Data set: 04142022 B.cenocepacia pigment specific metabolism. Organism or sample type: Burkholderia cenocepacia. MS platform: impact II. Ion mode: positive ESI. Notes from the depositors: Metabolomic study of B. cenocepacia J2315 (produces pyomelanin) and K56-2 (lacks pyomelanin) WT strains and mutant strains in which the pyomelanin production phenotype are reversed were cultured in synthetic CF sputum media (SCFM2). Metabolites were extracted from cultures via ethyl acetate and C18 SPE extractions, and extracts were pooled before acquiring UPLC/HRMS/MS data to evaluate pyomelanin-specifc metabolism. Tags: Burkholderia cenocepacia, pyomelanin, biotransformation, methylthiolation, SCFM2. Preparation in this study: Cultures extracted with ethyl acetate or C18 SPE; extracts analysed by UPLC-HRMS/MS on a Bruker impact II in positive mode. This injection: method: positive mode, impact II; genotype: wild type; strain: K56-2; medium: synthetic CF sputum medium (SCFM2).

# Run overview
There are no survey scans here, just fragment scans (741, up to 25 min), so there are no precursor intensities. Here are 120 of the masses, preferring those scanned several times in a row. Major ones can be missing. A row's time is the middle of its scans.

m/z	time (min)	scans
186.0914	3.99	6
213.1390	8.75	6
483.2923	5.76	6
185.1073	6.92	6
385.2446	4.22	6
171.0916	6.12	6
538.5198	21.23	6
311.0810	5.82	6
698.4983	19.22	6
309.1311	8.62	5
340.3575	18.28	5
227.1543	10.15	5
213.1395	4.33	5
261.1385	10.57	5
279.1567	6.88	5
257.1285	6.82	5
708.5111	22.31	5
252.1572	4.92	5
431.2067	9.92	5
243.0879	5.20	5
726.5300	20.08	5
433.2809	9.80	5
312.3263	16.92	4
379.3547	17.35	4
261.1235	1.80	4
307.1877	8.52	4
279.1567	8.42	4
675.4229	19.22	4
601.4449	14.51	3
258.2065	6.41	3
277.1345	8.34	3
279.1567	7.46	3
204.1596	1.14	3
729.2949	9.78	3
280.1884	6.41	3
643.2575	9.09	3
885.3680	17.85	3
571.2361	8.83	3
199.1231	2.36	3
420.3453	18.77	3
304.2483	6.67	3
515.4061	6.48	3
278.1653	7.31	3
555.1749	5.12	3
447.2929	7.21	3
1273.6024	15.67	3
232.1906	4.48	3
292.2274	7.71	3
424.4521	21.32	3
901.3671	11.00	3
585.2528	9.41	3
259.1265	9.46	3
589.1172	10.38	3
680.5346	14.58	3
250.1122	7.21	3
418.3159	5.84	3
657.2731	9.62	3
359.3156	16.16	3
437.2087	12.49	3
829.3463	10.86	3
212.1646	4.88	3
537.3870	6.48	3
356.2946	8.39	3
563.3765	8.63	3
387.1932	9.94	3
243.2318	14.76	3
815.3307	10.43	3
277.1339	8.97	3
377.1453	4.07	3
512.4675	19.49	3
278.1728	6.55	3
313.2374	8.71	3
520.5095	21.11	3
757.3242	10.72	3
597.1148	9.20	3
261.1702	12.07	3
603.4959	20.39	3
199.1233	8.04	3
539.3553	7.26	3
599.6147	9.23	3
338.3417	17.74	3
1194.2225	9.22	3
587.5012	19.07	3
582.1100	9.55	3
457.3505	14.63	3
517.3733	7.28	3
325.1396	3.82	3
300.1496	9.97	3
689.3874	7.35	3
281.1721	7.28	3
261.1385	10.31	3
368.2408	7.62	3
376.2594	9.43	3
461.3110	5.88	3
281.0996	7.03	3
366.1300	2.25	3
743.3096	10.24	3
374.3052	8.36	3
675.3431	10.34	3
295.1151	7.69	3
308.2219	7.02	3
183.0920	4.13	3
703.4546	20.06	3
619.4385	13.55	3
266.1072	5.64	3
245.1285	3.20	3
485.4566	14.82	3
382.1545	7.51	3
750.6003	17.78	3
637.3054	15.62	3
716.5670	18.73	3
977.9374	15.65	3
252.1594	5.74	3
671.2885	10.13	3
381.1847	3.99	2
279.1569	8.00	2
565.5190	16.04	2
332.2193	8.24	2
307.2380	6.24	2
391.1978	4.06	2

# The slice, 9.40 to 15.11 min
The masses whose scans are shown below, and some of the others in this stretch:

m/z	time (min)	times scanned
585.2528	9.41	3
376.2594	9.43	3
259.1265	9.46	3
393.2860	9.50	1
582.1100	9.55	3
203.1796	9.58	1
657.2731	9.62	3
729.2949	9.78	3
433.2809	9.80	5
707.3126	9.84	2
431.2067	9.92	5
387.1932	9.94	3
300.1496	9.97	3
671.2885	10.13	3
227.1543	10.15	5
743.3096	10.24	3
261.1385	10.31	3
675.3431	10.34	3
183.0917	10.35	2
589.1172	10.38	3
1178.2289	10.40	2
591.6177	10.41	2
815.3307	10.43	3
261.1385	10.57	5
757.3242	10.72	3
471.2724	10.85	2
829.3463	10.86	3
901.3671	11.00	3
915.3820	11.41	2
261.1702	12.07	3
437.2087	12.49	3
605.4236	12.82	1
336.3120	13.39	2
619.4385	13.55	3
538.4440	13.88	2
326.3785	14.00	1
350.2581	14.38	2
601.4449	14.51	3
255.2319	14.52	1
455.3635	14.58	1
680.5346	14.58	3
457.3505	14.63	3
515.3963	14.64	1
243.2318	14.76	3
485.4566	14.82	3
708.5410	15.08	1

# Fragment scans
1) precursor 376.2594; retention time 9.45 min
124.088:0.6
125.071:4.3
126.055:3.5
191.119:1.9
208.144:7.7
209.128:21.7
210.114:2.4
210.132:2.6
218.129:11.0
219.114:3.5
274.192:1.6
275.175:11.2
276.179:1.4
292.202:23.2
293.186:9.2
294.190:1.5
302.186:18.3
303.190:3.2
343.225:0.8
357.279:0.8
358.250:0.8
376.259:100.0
Composition C21H34N3O3+; not identified further. Class: Benzene and substituted derivatives.
Fragment ions:
  376.259 = precursor
  302.186 = C17H24N3O2+
  293.186 = C16H25N2O3+
  292.202 = C16H26N3O2+
  275.175 = C16H23N2O2+
  274.192 = C16H24N3O+
  219.114 = C12H15N2O2+
  218.129 = C12H16N3O+
  209.128 = C11H17N2O2+
  208.144 = C11H18N3O+
  126.055 = C6H8NO2+
  125.071 = C6H9N2O+

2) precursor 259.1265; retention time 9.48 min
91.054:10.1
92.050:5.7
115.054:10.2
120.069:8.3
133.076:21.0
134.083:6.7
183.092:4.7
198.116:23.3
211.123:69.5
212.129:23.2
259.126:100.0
C15H19N2S+; most likely C15H18N2S as [M+H]+. No structure assigned.
Fragment ions:
  259.126 = precursor
  211.123 = C14H15N2+
  198.116 = C13H14N2+•
  183.092 = C12H11N2+
  133.076 = C8H9N2+
  120.069 = C7H8N2+•
  115.054 = C9H7+
  92.050 = C6H6N+
  91.054 = C7H7+

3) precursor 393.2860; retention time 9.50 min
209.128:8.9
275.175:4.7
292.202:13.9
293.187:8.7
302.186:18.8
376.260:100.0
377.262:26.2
[M+NH4]+ of C21H33N3O3; best candidate, uncertain: CC(C)(C)C(=O)Nc1cc(NC(=O)C(C)(C)C)cc(NC(=O)C(C)(C)C)c1. Class: Benzene and substituted derivatives.
Candidates for C21H33N3O3 [M+NH4]+, with the chance of each:
  CC(C)(C)C(=O)Nc1cc(NC(=O)C(C)(C)C)cc(NC(=O)C(C)(C)C)c1: 0.67
  N-[3,5-bis(2-methylbutanoylamino)phenyl]-2-methylbutanamide, CCC(C)C(=O)Nc1cc(NC(=O)C(C)CC)cc(NC(=O)C(C)CC)c1: 0.05
  something else: 0.28
Fragment ions:
  376.260 = C21H34N3O3+
  292.202 = C16H26N3O2+
  275.175 = C16H23N2O2+
  209.128 = C11H17N2O2+

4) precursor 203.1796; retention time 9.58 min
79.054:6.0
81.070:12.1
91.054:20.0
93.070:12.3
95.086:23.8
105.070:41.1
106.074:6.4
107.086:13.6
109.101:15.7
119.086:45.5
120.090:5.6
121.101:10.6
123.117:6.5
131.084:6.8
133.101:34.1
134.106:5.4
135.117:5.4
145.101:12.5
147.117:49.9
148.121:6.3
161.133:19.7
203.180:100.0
Composition C15H23+; not identified further.
Fragment ions:
  203.180 = precursor
  161.133 = C12H17+
  147.117 = C11H15+
  145.101 = C11H13+
  135.117 = C10H15+
  133.101 = C10H13+
  123.117 = C9H15+
  121.101 = C9H13+
  119.086 = C9H11+
  109.101 = C8H13+
  107.086 = C8H11+
  105.070 = C8H9+
  95.086 = C7H11+
  93.070 = C7H9+
  91.054 = C7H7+
  81.070 = C6H9+
  79.054 = C6H7+

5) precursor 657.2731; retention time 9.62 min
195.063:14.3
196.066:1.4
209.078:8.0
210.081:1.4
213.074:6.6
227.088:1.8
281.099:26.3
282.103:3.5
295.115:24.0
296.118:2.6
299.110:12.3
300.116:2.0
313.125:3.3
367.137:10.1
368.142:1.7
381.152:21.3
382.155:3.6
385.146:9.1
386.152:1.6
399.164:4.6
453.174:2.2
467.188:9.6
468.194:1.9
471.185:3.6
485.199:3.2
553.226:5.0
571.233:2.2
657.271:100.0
C29H46NaO15+; most likely C29H46O15 as [M+Na]+. No structure assigned.
Candidates for C29H46O15 [M+Na]+, with the chance of each:
  COC(=O)CC(C)OC(=O)CC(C)OC(=O)CC(C)OC(=O)CC(C)OC(=O)CC(C)OC(=O)CC(C)OC(=O)CC(C)O (in silico): 0.18
  something else: 0.82
Fragment ions:
  657.271 = precursor
  485.199 = C21H34NaO11+
  467.188 = C21H32NaO10+
  453.174 = C20H30NaO10+
  399.164 = C19H27O9+
  385.146 = C16H26NaO9+
  381.152 = C17H26NaO8+
  367.137 = C16H24NaO8+
  313.125 = C13H22NaO7+
  299.110 = C12H20NaO7+
  295.115 = C13H20NaO6+
  281.099 = C12H18NaO6+
  213.074 = C8H14NaO5+
  209.078 = C9H14NaO4+
  195.063 = C8H12NaO4+

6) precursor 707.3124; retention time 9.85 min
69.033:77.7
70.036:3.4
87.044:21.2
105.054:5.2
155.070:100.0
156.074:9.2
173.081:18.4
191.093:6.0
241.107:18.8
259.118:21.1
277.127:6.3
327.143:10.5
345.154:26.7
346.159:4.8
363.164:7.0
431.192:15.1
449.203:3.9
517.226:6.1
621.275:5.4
C32H51O17+; most likely C32H50O17 as [M+H]+. No structure assigned. Class: Carboxylic acids and derivatives.
Candidates for C32H50O17 [M+H]+, with the chance of each:
  CC(O)CC(=O)OC(C)CC(=O)OC(C)CC(=O)OC(C)CC(=O)OC(C)CC(=O)OC(C)CC(=O)OC(C)CC(=O)OC(C)CC(=O)O (in silico): 0.22
  something else: 0.78
Fragment ions:
  621.275 = C28H45O15+
  431.192 = C20H31O10+
  363.164 = C16H27O9+
  345.154 = C16H25O8+
  327.143 = C16H23O7+
  277.127 = C12H21O7+
  259.118 = C12H19O6+
  241.107 = C12H17O5+
  173.081 = C8H13O4+
  155.070 = C8H11O3+
  105.054 = C4H9O3+
  87.044 = C4H7O2+
  69.033 = C4H5O+

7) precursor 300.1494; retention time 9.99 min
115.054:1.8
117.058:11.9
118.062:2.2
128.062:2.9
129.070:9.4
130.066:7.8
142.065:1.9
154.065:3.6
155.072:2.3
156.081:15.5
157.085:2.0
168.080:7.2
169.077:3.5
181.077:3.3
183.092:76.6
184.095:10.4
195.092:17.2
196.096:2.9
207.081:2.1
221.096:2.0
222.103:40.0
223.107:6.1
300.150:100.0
C20H18N3+; most likely C20H17N3 as [M+H]+. No structure assigned. Class: Indoles and derivatives.
Candidates for C20H17N3 [M+H]+, with the chance of each:
  c1ccc(Cc2cnc(Cc3c[nH]c4ccccc34)cn2)cc1 (in silico): 0.22
  something else: 0.78
Fragment ions:
  300.150 = precursor
  222.103 = C14H12N3+
  195.092 = C13H11N2+
  183.092 = C12H11N2+
  181.077 = C12H9N2+
  168.080 = C12H10N+
  156.081 = C11H10N+
  154.065 = C11H8N+
  130.066 = C9H8N+
  129.070 = C10H9+
  117.058 = C8H7N+•

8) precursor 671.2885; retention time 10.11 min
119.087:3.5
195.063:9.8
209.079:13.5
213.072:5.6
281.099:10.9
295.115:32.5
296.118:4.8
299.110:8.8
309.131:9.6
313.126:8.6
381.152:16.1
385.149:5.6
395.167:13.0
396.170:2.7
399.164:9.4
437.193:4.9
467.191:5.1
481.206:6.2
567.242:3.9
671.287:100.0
C30H48NaO15+; most likely C30H48O15 as [M+Na]+. No structure assigned. Class: Carboxylic acids and derivatives.
Fragment ions:
  671.287 = precursor
  567.242 = C26H40NaO12+
  467.191 = C23H31O10+
  395.167 = C18H28NaO8+
  385.149 = C18H25O9+
  381.152 = C17H26NaO8+
  313.126 = C13H22NaO7+
  309.131 = C14H22NaO6+
  299.110 = C12H20NaO7+
  295.115 = C13H20NaO6+
  281.099 = C12H18NaO6+
  209.079 = C9H14NaO4+
  195.063 = C8H12NaO4+

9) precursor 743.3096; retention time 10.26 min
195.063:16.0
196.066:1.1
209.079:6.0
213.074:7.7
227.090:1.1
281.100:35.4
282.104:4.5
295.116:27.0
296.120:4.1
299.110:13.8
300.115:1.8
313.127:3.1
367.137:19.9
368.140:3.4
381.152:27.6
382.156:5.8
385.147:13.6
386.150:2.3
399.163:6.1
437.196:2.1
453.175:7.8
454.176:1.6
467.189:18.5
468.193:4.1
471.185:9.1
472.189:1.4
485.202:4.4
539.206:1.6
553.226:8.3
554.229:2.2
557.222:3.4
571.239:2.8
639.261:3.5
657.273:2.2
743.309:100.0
C33H52NaO17+; most likely C33H52O17 as [M+Na]+. No structure assigned. Class: Carboxylic acids and derivatives.
Candidates for C33H52O17 [M+Na]+, with the chance of each:
  COC(=O)CC(C)OC(=O)CC(C)OC(=O)CC(C)OC(=O)CC(C)OC(=O)CC(C)OC(=O)CC(C)OC(=O)CC(C)OC(=O)CC(C)O (in silico): 0.16
  something else: 0.84
Fragment ions:
  743.309 = precursor
  657.273 = C29H46NaO15+
  639.261 = C29H44NaO14+
  571.239 = C27H39O13+
  485.202 = C23H33O11+
  467.189 = C21H32NaO10+
  399.163 = C17H28NaO9+
  385.147 = C16H26NaO9+
  381.152 = C17H26NaO8+
  367.137 = C16H24NaO8+
  313.127 = C13H22NaO7+
  299.110 = C12H20NaO7+
  295.116 = C13H20NaO6+
  281.100 = C12H18NaO6+
  213.074 = C8H14NaO5+
  209.079 = C9H14NaO4+
  195.063 = C8H12NaO4+

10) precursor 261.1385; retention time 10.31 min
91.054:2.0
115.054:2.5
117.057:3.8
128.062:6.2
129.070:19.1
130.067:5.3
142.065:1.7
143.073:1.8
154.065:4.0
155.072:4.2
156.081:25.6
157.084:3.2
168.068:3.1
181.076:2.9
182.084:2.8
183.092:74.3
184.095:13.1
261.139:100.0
C18H17N2+; most likely C18H16N2 as [M+H]+. No structure assigned.
Fragment ions:
  261.139 = precursor
  183.092 = C12H11N2+
  156.081 = C11H10N+
  154.065 = C11H8N+
  129.070 = C10H9+

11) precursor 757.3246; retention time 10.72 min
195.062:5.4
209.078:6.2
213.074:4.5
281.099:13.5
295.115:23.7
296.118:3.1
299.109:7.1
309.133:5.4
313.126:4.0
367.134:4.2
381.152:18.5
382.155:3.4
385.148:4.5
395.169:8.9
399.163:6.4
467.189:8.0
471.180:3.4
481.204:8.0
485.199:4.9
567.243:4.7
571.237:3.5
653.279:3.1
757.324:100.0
C34H54NaO17+; most likely C34H54O17 as [M+Na]+. No structure assigned. Class: Carboxylic acids and derivatives.
Fragment ions:
  757.324 = precursor
  485.199 = C21H34NaO11+
  481.204 = C22H34NaO10+
  467.189 = C21H32NaO10+
  399.163 = C17H28NaO9+
  395.169 = C18H28NaO8+
  385.148 = C16H26NaO9+
  381.152 = C17H26NaO8+
  367.134 = C25H19O3+
  313.126 = C13H22NaO7+
  309.133 = C16H21O6+
  299.109 = C12H20NaO7+
  295.115 = C13H20NaO6+
  281.099 = C12H18NaO6+
  213.074 = C8H14NaO5+
  209.078 = C9H14NaO4+
  195.062 = C8H12NaO4+

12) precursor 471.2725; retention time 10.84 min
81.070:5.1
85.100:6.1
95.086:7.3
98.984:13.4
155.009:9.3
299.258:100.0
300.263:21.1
[M+H]+ of LPG 15:0, C21H43O9P.
Fragment ions:
  299.258 = C18H35O3+
  155.009 = C3H8O5P+
  98.984 = H4O4P+
  95.086 = C7H11+
  85.100 = C6H13+
  81.070 = C6H9+

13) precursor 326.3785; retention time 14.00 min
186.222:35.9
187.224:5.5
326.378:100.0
Didecyl-dimethylammonium, CCCCCCCCCC[N+](C)(C)CCCCCCCCCC or a close isomer (C22H48N, [M]+).
Fragment ions:
  326.378 = precursor
  186.222 = C12H28N+

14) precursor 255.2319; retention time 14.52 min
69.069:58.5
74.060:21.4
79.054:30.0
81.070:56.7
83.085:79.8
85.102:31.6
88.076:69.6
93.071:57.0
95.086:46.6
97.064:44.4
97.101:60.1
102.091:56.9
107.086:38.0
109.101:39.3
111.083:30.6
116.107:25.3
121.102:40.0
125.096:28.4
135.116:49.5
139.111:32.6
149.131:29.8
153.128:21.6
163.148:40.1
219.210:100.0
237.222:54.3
C16H31O2+; most likely C16H30O2 as [M+H]+. No structure assigned.
Candidates for C16H30O2 [M+H]+, with the chance of each:
  5-hexadecanolide, CCCCCCCCCCCC1CCCC(=O)O1: 0.08
  5-Dodecyldihydro-2(3H)-furanone, CCCCCCCCCCCCC1CCC(=O)O1: 0.04
  6-isopentyl-9-methyl-5-decenoic acid, CC(C)CCC(=CCCCC(=O)O)CCC(C)C: 0.03
  something else: 0.85
Fragment ions:
  219.210 = C16H27+
  153.128 = C10H17O+
  125.096 = C8H13O+
  121.102 = C9H13+
  109.101 = C8H13+
  107.086 = C8H11+
  97.101 = C7H13+
  97.064 = C6H9O+
  95.086 = C7H11+
  85.102 = C6H13+
  83.085 = C6H11+
  81.070 = C6H9+
  79.054 = C6H7+
  69.069 = C5H9+

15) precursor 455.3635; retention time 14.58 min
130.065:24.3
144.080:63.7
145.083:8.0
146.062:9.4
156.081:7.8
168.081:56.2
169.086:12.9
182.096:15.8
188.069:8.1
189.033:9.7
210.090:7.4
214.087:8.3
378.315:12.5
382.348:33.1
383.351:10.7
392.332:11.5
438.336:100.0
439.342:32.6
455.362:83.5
C29H47N2O2+; most likely C29H46N2O2 as [M+H]+. No structure assigned.
Candidates for C29H46N2O2 [M+H]+, with the chance of each:
  CCCCCCCCCCCCCCCCCC1NC(C(=O)O)Cc2c1[nH]c1ccccc21 (in silico): 0.20
  something else: 0.80
Fragment ions:
  455.362 = precursor
  438.336 = C29H44NO2+
  392.332 = C28H42N+
  382.348 = C27H44N+
  378.315 = C27H40N+
  214.087 = C13H12NO2+
  182.096 = C13H12N+
  168.081 = C12H10N+
  156.081 = C11H10N+
  144.080 = C10H10N+
  130.065 = C9H8N+

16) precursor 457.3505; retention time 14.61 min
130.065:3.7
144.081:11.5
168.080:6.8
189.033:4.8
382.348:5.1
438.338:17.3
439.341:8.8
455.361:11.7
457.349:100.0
Losses from the precursor: H2O to 439.341. Low-mass fragments fit 144.081 C10H10N+, 130.065 C9H8N+. Possible markers: 130.065 (indole methylene). No formula scored well. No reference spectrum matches.

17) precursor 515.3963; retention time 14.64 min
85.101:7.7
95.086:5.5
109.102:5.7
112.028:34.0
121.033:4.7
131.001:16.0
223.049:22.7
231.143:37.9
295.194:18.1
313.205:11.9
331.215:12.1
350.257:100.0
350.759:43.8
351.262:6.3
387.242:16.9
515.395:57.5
Low-mass fragments fit 95.086 C7H11+, 85.101 C6H13+. No formula scored well. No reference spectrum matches.

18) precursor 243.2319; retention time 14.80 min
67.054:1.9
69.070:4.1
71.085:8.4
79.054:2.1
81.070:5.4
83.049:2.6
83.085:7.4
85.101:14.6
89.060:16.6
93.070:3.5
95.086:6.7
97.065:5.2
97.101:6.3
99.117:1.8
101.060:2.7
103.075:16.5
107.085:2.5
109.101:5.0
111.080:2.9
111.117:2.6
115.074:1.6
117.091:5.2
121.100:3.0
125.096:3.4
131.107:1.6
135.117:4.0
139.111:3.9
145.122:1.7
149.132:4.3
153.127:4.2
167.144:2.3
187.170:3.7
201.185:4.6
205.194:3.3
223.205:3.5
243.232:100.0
Composition C15H31O2+; not identified further.
Fragment ions:
  243.232 = precursor
  201.185 = C12H25O2+
  187.170 = C11H23O2+
  145.122 = C8H17O2+
  131.107 = C7H15O2+
  125.096 = C8H13O+
  121.100 = C9H13+
  117.091 = C6H13O2+
  111.117 = C8H15+
  111.080 = C7H11O+
  109.101 = C8H13+
  107.085 = C8H11+
  103.075 = C5H11O2+
  101.060 = C5H9O2+
  99.117 = C7H15+
  97.101 = C7H13+
  97.065 = C6H9O+
  95.086 = C7H11+
  93.070 = C7H9+
  85.101 = C6H13+
  83.085 = C6H11+
  83.049 = C5H7O+
  81.070 = C6H9+
  79.054 = C6H7+
  71.085 = C5H11+
  69.070 = C5H9+
  67.054 = C5H7+

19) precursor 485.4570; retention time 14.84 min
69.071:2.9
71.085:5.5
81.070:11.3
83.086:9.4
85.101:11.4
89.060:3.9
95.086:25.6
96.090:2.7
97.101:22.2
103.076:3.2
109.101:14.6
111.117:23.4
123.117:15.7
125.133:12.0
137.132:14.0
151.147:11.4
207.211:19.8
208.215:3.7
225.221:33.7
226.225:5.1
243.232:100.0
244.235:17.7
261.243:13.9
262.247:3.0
Composition C30H61O4+; not identified further.
Fragment ions:
  261.243 = C15H33O3+
  243.232 = C15H31O2+
  225.221 = C15H29O+
  207.211 = C15H27+
  151.147 = C11H19+
  137.132 = C10H17+
  125.133 = C9H17+
  123.117 = C9H15+
  111.117 = C8H15+
  109.101 = C8H13+
  97.101 = C7H13+
  95.086 = C7H11+
  85.101 = C6H13+
  83.086 = C6H11+
  81.070 = C6H9+
  71.085 = C5H11+

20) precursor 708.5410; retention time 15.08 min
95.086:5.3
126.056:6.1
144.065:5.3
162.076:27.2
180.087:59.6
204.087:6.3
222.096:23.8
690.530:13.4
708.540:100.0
[M+H]+ of C41H73NO8; best candidate, uncertain: Bacteriohopanetetrol carbapseudopentose ether, CC(CCC(O)C(O)C(O)COC1C(N)C(O)C(O)C1(O)CO)C1CCC2(C)C1CCC1(C)C2CCC2C3(C)CCCC(C)(C)C3CCC21C. Class: Prenol lipids.
Candidates for C41H73NO8 [M+H]+, with the chance of each:
  Bacteriohopanetetrol carbapseudopentose ether, CC(CCC(O)C(O)C(O)COC1C(N)C(O)C(O)C1(O)CO)C1CCC2(C)C1CCC1(C)C2CCC2C3(C)CCCC(C)(C)C3CCC21C: 0.66
  Bacteriohopanetetrol glucosamine, CC(CCC(O)C(O)C(O)COC1OC(CO)C(O)C(O)C1N)C1CCC2(C)C1CCC1(C)C2CCC2C3(C)CCCC(C)(C)C3CCC21C: 0.04
  something else: 0.30
Fragment ions:
  708.540 = precursor
  690.530 = C41H72NO7+
  222.096 = C8H16NO6+
  204.087 = C8H14NO5+
  180.087 = C6H14NO5+
  162.076 = C6H12NO4+
  144.065 = C6H10NO3+
  126.056 = C6H8NO2+
  95.086 = C7H11+

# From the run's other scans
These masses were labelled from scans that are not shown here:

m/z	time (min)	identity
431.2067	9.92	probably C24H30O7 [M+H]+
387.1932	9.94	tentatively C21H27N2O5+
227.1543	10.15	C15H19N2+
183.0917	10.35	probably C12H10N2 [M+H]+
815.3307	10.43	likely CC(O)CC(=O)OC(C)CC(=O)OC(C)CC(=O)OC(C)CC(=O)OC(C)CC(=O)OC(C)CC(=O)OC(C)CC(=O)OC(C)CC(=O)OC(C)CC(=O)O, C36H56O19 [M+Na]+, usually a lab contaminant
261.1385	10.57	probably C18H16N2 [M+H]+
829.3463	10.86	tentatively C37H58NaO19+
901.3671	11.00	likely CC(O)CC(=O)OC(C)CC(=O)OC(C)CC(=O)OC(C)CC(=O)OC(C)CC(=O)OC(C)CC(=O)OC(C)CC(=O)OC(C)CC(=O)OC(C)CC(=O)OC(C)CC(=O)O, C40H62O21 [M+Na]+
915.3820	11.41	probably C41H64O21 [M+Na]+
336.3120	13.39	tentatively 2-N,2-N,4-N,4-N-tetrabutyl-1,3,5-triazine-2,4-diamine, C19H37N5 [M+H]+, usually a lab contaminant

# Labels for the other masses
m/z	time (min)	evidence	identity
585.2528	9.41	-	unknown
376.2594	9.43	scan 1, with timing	probably [M+H]+ of the molecule that gives 393.2860 (C21H33N3O3), usually a lab contaminant
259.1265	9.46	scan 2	probably C15H18N2S [M+H]+
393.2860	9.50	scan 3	tentatively CC(C)(C)C(=O)Nc1cc(NC(=O)C(C)(C)C)cc(NC(=O)C(C)(C)C)c1, C21H33N3O3 [M+NH4]+, usually a lab contaminant
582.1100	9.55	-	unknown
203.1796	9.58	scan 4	C15H23+
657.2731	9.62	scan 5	probably C29H46O15 [M+Na]+
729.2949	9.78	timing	probably [M+Na]+ of the molecule that gives 707.3126 (C32H50O17)
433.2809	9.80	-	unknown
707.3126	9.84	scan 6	probably C32H50O17 [M+H]+
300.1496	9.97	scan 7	probably C20H17N3 [M+H]+
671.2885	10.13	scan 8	probably C30H48O15 [M+Na]+
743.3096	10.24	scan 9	probably C33H52O17 [M+Na]+
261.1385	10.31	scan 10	probably C18H16N2 [M+H]+
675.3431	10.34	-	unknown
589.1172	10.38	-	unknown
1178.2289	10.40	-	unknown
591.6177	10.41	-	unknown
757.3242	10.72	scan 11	probably C34H54O17 [M+Na]+
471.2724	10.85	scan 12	LPG 15:0, C21H43O9P [M+H]+
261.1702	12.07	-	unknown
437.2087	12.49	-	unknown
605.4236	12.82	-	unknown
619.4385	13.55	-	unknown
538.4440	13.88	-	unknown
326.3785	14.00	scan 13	Didecyl-dimethylammonium or an isomer, C22H48N [M]+, usually a lab contaminant
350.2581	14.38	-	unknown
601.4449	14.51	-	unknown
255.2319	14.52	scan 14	probably C16H30O2 [M+H]+
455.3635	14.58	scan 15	probably C29H46N2O2 [M+H]+
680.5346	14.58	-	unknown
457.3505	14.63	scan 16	unknown
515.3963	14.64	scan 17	unknown
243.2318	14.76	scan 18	C15H31O2+
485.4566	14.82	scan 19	C30H61O4+
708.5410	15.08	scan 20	tentatively Bacteriohopanetetrol carbapseudopentose ether, C41H73NO8 [M+H]+

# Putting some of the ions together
- At 9.50 min, 2 masses probably come from one molecule, tentatively CC(C)(C)C(=O)Nc1cc(NC(=O)C(C)(C)C)cc(NC(=O)C(C)(C)C)c1 (C21H33N3O3), usually a lab contaminant: 393.2860 [M+NH4]+ and 376.2594 [M+H]+.
- At 9.84 min, 2 masses probably come from one molecule, C32H50O17: 707.3126 [M+H]+ and 729.2949 [M+Na]+.